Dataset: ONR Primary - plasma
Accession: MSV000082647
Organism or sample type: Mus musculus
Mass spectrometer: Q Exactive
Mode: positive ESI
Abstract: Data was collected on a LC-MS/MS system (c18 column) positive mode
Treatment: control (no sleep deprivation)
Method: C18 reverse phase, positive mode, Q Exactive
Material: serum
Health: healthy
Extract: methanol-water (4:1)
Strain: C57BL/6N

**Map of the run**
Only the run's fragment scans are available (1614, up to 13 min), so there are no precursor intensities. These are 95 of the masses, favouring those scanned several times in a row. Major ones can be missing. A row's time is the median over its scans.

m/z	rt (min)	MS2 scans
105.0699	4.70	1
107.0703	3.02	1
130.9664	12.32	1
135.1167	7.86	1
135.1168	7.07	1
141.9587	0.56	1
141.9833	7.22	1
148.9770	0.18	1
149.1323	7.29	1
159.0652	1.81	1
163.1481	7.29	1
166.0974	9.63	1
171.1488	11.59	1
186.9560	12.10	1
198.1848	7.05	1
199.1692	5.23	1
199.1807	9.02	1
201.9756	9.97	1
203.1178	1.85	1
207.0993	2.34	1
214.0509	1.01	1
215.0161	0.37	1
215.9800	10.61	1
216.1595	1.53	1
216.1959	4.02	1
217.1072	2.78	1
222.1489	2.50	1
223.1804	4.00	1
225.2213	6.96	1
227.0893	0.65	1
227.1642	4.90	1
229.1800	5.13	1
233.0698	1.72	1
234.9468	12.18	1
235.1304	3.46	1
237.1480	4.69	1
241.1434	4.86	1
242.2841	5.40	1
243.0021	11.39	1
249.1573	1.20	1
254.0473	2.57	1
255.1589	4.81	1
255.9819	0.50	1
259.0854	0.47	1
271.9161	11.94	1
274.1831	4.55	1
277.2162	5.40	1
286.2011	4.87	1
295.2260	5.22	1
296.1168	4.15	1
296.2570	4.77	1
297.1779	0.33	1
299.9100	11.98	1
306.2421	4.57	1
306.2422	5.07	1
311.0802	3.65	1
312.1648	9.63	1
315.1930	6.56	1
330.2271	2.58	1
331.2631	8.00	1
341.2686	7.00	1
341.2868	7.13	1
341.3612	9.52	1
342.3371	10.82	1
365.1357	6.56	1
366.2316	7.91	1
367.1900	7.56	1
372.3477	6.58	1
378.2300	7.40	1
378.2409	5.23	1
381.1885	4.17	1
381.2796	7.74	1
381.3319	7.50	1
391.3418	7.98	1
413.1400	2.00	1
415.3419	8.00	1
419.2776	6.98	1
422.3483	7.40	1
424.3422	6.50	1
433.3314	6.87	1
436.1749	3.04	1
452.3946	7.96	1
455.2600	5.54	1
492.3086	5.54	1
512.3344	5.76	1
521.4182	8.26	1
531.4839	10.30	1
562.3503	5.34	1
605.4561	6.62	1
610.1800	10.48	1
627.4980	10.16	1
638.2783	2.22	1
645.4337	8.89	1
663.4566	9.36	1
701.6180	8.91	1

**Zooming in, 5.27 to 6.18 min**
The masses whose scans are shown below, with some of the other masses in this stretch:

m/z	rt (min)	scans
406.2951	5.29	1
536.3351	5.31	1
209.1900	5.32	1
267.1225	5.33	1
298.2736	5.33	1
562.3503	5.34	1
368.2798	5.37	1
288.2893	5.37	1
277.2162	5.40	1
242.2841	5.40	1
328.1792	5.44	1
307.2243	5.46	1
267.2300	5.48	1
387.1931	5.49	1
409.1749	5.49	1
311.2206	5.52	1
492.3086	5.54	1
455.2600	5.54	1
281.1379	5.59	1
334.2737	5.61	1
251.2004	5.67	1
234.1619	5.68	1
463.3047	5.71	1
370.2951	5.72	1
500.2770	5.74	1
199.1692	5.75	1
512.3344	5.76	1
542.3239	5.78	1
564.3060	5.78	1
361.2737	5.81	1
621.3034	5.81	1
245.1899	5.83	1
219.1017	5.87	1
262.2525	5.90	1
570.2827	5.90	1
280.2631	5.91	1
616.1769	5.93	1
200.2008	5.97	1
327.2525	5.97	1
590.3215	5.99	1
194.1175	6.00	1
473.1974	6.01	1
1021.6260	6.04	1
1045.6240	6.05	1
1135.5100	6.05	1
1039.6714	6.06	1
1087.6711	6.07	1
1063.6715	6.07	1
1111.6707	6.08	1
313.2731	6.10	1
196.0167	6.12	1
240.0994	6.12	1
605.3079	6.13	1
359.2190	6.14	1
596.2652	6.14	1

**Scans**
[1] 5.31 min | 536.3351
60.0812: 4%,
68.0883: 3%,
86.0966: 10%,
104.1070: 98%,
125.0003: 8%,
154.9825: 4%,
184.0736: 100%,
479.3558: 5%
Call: A weak lead: LPC 18:2;O, C26H50NO8P, [M+H]+.
Peak assignments:
  m/z 60.0812 C3H10N+
  m/z 86.0966 C5H12N+
  m/z 104.1070 C5H14NO+
  m/z 125.0003 C2H6O4P+
  m/z 184.0736 C5H15NO4P+

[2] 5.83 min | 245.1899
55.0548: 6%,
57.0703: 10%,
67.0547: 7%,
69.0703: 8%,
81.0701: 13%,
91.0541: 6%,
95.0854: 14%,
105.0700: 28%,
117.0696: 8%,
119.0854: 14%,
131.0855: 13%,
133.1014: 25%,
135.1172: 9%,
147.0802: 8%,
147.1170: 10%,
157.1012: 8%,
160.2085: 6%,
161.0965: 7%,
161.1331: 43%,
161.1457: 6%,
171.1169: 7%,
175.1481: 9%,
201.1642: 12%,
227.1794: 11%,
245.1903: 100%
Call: The ion is C17H25O+.
Peak assignments:
  m/z 55.0548 C4H7+
  m/z 57.0703 C4H9+
  m/z 67.0547 C5H7+
  m/z 69.0703 C5H9+
  m/z 81.0701 C6H9+
  m/z 91.0541 C7H7+
  m/z 95.0854 C7H11+
  m/z 105.0700 C8H9+
  m/z 117.0696 C9H9+
  m/z 119.0854 C9H11+
  m/z 131.0855 C10H11+
  m/z 133.1014 C10H13+
  m/z 135.1172 C10H15+
  m/z 147.0802 C10H11O+
  m/z 147.1170 C11H15+
  m/z 157.1012 C12H13+
  m/z 161.0965 C11H13O+
  m/z 161.1331 C12H17+
  m/z 171.1169 C13H15+
  m/z 175.1481 C13H19+
  m/z 201.1642 C15H21+
  m/z 227.1794 C17H23+
  m/z 245.1903 precursor

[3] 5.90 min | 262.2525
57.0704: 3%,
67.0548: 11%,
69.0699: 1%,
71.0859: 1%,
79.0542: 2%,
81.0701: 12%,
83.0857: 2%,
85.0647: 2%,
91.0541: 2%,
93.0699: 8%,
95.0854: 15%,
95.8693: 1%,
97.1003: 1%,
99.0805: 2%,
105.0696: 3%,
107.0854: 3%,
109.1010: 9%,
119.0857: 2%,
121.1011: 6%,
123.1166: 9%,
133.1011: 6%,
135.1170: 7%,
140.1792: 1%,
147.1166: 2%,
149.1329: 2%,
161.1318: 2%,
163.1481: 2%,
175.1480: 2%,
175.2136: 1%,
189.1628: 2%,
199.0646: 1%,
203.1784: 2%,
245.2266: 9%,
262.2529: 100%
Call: The ion is C18H32N+.
Peak assignments:
  m/z 57.0704 C4H9+
  m/z 67.0548 C5H7+
  m/z 69.0699 C5H9+
  m/z 71.0859 C5H11+
  m/z 79.0542 C6H7+
  m/z 81.0701 C6H9+
  m/z 83.0857 C6H11+
  m/z 91.0541 C7H7+
  m/z 93.0699 C7H9+
  m/z 95.0854 C7H11+
  m/z 97.1003 C7H13+
  m/z 105.0696 C8H9+
  m/z 107.0854 C8H11+
  m/z 109.1010 C8H13+
  m/z 119.0857 C9H11+
  m/z 121.1011 C9H13+
  m/z 123.1166 C9H15+
  m/z 133.1011 C10H13+
  m/z 135.1170 C10H15+
  m/z 147.1166 C11H15+
  m/z 149.1329 C11H17+
  m/z 161.1318 C12H17+
  m/z 163.1481 C12H19+
  m/z 175.1480 C13H19+
  m/z 245.2266 C18H29+
  m/z 262.2529 precursor

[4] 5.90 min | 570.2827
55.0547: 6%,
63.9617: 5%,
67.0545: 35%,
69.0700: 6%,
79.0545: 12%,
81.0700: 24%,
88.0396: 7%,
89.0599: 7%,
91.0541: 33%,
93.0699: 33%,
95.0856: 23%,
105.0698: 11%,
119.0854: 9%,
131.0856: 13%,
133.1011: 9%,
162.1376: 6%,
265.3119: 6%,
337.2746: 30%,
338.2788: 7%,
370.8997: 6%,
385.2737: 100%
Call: The ion is C28H45NO9P+.
Peak assignments:
  m/z 55.0547 C4H7+
  m/z 67.0545 C5H7+
  m/z 69.0700 C5H9+
  m/z 79.0545 C6H7+
  m/z 81.0700 C6H9+
  m/z 88.0396 C3H6NO2+
  m/z 89.0599 C4H9O2+
  m/z 91.0541 C7H7+
  m/z 93.0699 C7H9+
  m/z 95.0856 C7H11+
  m/z 105.0698 C8H9+
  m/z 119.0854 C9H11+
  m/z 131.0856 C10H11+
  m/z 133.1011 C10H13+
  m/z 337.2746 C21H37O3+
  m/z 385.2737 C25H37O3+

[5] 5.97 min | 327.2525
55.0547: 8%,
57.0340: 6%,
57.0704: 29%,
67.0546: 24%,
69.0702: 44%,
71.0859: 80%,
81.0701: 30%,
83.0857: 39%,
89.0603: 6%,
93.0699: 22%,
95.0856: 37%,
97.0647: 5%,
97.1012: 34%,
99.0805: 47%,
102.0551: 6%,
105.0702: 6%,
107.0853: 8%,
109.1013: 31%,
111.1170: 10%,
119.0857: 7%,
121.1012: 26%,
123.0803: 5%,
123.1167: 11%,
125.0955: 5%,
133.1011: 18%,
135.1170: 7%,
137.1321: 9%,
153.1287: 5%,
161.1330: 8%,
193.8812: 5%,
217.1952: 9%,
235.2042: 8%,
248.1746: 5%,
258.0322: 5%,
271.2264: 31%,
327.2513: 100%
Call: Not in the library, but it fragments like MG 18:1 offset by -30.0470 = -C2H6. Formula C19H34O4, [M+H]+. The formula is firmer than the structure.
Peak assignments:
  m/z 55.0547 C4H7+
  m/z 57.0340 C3H5O+
  m/z 57.0704 C4H9+
  m/z 67.0546 C5H7+
  m/z 69.0702 C5H9+
  m/z 71.0859 C5H11+
  m/z 81.0701 C6H9+
  m/z 83.0857 C6H11+
  m/z 93.0699 C7H9+
  m/z 95.0856 C7H11+
  m/z 97.0647 C6H9O+
  m/z 97.1012 C7H13+
  m/z 99.0805 C6H11O+
  m/z 105.0702 C8H9+
  m/z 107.0853 C8H11+
  m/z 109.1013 C8H13+
  m/z 111.1170 C8H15+
  m/z 119.0857 C9H11+
  m/z 121.1012 C9H13+
  m/z 123.0803 C8H11O+
  m/z 123.1167 C9H15+
  m/z 125.0955 C8H13O+
  m/z 133.1011 C10H13+
  m/z 135.1170 C10H15+
  m/z 137.1321 C10H17+
  m/z 161.1330 C12H17+
  m/z 217.1952 C16H25+
  m/z 327.2513 precursor

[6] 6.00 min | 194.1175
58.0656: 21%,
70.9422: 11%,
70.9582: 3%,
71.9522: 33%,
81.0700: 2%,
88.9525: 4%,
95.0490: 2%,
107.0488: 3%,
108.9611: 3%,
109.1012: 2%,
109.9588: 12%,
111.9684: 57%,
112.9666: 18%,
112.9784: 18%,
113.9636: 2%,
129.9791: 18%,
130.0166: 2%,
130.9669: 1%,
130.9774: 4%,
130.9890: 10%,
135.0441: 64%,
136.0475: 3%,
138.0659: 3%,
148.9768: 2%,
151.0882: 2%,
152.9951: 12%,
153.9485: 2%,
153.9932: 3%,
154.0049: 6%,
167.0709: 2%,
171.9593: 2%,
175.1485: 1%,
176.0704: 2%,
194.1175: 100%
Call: C11H16NO2+; most likely C11H16NO2 as [M]+. No structure assigned. Some main peaks are unassigned, so the spectrum may be mixed.

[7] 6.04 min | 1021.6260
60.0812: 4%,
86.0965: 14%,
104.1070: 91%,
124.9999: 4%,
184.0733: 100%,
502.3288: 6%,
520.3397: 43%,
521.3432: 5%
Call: Small ions: 104.1070 C5H14NO+, 86.0965 C5H12N+. Formula: undetermined. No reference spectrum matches.

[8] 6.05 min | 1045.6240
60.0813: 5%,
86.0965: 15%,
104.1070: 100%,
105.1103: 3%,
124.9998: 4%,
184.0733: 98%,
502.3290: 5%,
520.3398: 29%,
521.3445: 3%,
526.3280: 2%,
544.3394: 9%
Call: Small ions: 104.1070 C5H14NO+, 86.0965 C5H12N+. Formula: undetermined. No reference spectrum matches.

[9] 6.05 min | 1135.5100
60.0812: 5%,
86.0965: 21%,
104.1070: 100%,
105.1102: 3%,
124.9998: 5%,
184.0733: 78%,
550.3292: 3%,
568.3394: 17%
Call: Small ions: 104.1070 C5H14NO+, 86.0965 C5H12N+, 60.0812 C3H10N+. Formula: undetermined. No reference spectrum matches.

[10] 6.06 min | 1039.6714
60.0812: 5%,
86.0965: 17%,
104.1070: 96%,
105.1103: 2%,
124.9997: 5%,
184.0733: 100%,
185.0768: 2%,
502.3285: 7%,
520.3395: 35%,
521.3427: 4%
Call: Best ion formula, uncertain: C52H101N2O14P2+. Class: Glycerophospholipids.
Peak assignments:
  m/z 60.0812 C3H10N+
  m/z 86.0965 C5H12N+
  m/z 104.1070 C5H14NO+
  m/z 124.9997 C2H6O4P+
  m/z 184.0733 C5H15NO4P+
  m/z 502.3285 C26H49NO6P+

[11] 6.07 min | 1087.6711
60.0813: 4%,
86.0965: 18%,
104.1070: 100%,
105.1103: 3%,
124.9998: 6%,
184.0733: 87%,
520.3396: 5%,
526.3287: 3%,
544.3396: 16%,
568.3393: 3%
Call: Best ion formula, uncertain: C56H101N2O14P2+.
Peak assignments:
  m/z 60.0813 C3H10N+
  m/z 86.0965 C5H12N+
  m/z 104.1070 C5H14NO+
  m/z 124.9998 C2H6O4P+
  m/z 184.0733 C5H15NO4P+

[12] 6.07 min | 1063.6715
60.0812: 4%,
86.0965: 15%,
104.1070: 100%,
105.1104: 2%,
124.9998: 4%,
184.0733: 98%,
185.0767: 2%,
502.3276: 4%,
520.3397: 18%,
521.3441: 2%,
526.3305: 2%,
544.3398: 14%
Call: Small ions: 104.1070 C5H14NO+, 86.0965 C5H12N+. Formula: undetermined. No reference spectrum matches.

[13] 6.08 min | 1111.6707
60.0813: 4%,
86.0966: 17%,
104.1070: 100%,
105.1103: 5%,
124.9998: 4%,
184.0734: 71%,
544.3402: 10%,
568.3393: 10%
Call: Small ions: 104.1070 C5H14NO+, 86.0966 C5H12N+. Formula: undetermined. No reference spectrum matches.

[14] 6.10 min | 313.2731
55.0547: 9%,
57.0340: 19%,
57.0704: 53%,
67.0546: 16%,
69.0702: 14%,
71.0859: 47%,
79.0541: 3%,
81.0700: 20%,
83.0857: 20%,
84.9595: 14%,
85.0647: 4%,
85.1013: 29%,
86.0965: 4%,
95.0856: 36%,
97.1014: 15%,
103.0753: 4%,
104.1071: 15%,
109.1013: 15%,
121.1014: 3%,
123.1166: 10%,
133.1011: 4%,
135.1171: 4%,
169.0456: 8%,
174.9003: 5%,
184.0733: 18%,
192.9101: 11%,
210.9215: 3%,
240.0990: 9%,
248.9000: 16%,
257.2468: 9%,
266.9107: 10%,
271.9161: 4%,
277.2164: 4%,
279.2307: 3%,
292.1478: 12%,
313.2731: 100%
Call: Small ions: 123.1166 C9H15+, 109.1013 C8H13+, 104.1071 C5H14NO+, 103.0753 C5H11O2+, 97.1014 C7H13+, 95.0856 C7H11+, 86.0965 C5H12N+, 85.1013 C6H13+, 85.0647 C5H9O+, 83.0857 C6H11+, 81.0700 C6H9+, 79.0541 C6H7+, 71.0859 C5H11+, 69.0702 C5H9+, 67.0546 C5H7+, 57.0704 C4H9+, 57.0340 C3H5O+, 55.0547 C4H7+. Formula: undetermined. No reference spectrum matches.

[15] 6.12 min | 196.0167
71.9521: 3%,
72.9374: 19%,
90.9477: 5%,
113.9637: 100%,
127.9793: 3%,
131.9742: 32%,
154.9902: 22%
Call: Likely inorganic or metal-containing ion.

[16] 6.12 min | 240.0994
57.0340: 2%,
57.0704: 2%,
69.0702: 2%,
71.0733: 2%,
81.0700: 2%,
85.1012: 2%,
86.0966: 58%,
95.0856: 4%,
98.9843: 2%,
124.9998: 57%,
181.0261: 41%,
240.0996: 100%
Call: Tentatively C[N+](C)(C)CCOP(=O)(O)OCCC=O or a related isomer (C8H19NO5P, [M]+). Class: Organic phosphoric acids and derivatives.
Peak assignments:
  m/z 81.0700 C6H9+
  m/z 86.0966 C5H12N+
  m/z 95.0856 C7H11+
  m/z 124.9998 C2H6O4P+
  m/z 181.0261 C5H10O5P+
  m/z 240.0996 precursor

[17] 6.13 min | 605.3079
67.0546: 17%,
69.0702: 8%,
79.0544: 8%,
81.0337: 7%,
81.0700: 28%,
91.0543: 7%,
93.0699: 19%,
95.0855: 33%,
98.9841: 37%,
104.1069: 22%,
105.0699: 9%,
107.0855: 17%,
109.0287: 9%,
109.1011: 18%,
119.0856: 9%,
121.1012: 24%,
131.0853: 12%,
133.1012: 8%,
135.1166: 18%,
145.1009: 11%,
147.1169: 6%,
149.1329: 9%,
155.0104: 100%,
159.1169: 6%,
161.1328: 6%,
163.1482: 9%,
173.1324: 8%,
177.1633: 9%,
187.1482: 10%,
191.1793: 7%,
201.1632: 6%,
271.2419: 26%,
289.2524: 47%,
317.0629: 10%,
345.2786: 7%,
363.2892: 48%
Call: Best ion formula, uncertain: C29H50O11P+.
Peak assignments:
  m/z 67.0546 C5H7+
  m/z 69.0702 C5H9+
  m/z 79.0544 C6H7+
  m/z 81.0337 C5H5O+
  m/z 81.0700 C6H9+
  m/z 91.0543 C7H7+
  m/z 93.0699 C7H9+
  m/z 95.0855 C7H11+
  m/z 98.9841 H4O4P+
  m/z 105.0699 C8H9+
  m/z 107.0855 C8H11+
  m/z 109.0287 C6H5O2+
  m/z 109.1011 C8H13+
  m/z 119.0856 C9H11+
  m/z 121.1012 C9H13+
  m/z 131.0853 C10H11+
  m/z 133.1012 C10H13+
  m/z 135.1166 C10H15+
  m/z 145.1009 C11H13+
  m/z 147.1169 C11H15+
  m/z 149.1329 C11H17+
  m/z 155.0104 C3H8O5P+
  m/z 159.1169 C12H15+
  m/z 161.1328 C12H17+
  m/z 163.1482 C12H19+
  m/z 173.1324 C13H17+
  m/z 177.1633 C13H21+
  m/z 187.1482 C14H19+
  m/z 191.1793 C14H23+
  m/z 201.1632 C15H21+
  m/z 271.2419 C20H31+
  m/z 289.2524 C20H33O+
  m/z 317.0629 C9H18O10P+
  m/z 345.2786 C23H37O2+
  m/z 363.2892 C23H39O3+

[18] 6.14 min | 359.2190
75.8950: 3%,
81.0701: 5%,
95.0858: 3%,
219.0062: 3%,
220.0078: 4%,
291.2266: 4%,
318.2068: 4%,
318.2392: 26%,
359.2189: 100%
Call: Best ion formula, uncertain: C20H32NaO4+. A better scan would help confirm this.

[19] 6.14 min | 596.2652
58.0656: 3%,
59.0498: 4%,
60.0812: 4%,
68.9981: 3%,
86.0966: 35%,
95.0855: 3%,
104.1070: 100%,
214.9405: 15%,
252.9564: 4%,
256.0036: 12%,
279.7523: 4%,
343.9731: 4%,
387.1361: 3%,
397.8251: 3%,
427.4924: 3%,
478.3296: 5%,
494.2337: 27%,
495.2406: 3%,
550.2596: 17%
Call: Losses from the precursor: CH2O2 to 550.2596. Small ions: 104.1070 C5H14NO+, 86.0966 C5H12N+. Formula: undetermined. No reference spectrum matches.

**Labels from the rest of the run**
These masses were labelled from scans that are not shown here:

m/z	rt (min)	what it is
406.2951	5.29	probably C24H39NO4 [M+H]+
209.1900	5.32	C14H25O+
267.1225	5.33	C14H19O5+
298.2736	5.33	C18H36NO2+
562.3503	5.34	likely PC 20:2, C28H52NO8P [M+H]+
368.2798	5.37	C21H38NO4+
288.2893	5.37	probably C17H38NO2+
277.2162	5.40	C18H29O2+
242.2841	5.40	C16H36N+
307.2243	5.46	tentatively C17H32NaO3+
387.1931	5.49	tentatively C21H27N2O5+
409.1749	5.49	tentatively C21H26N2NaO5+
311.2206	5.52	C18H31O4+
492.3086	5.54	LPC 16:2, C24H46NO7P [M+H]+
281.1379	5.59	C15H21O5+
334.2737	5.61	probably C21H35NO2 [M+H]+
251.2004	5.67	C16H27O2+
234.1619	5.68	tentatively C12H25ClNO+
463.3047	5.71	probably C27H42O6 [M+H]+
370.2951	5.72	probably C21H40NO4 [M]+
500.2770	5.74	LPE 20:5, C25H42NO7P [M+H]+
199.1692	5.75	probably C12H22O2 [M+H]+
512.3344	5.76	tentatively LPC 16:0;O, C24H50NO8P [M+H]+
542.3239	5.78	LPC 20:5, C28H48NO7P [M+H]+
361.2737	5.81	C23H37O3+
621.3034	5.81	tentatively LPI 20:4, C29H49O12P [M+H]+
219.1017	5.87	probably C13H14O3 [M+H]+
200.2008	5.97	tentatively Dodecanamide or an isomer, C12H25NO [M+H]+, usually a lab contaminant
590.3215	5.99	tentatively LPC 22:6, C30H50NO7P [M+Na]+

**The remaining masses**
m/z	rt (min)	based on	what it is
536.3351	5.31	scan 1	tentatively LPC 18:2;O, C26H50NO8P [M+H]+
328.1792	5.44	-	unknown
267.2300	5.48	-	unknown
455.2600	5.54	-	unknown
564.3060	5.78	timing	probably [M+Na]+ of the molecule that gives 542.3239 (LPC 20:5)
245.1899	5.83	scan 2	C17H25O+
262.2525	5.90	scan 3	C18H32N+
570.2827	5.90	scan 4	C28H45NO9P+
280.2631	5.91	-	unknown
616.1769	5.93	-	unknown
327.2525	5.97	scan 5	probably C19H34O4 [M+H]+
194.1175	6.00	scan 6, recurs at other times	probably C11H16NO2 [M]+ (the spectrum may be mixed) (perhaps background, or a peak's tail)
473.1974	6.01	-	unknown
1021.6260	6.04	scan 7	unknown
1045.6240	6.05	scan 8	unknown
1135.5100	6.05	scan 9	unknown
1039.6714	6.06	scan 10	tentatively C52H101N2O14P2+
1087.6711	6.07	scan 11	tentatively C56H101N2O14P2+
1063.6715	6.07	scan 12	unknown
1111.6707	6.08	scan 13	unknown
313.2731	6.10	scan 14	unknown
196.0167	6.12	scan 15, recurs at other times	probably an inorganic or metal-containing ion (perhaps background, or a peak's tail)
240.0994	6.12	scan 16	tentatively C[N+](C)(C)CCOP(=O)(O)OCCC=O or an isomer, C8H19NO5P [M]+
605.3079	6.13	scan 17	tentatively C29H50O11P+
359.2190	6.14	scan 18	tentatively C20H32NaO4+
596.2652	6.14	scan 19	unknown

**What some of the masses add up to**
- At 5.78 min, 2 masses probably come from one molecule, LPC 20:5 (C28H48NO7P): 542.3239 [M+H]+ and 564.3060 [M+Na]+.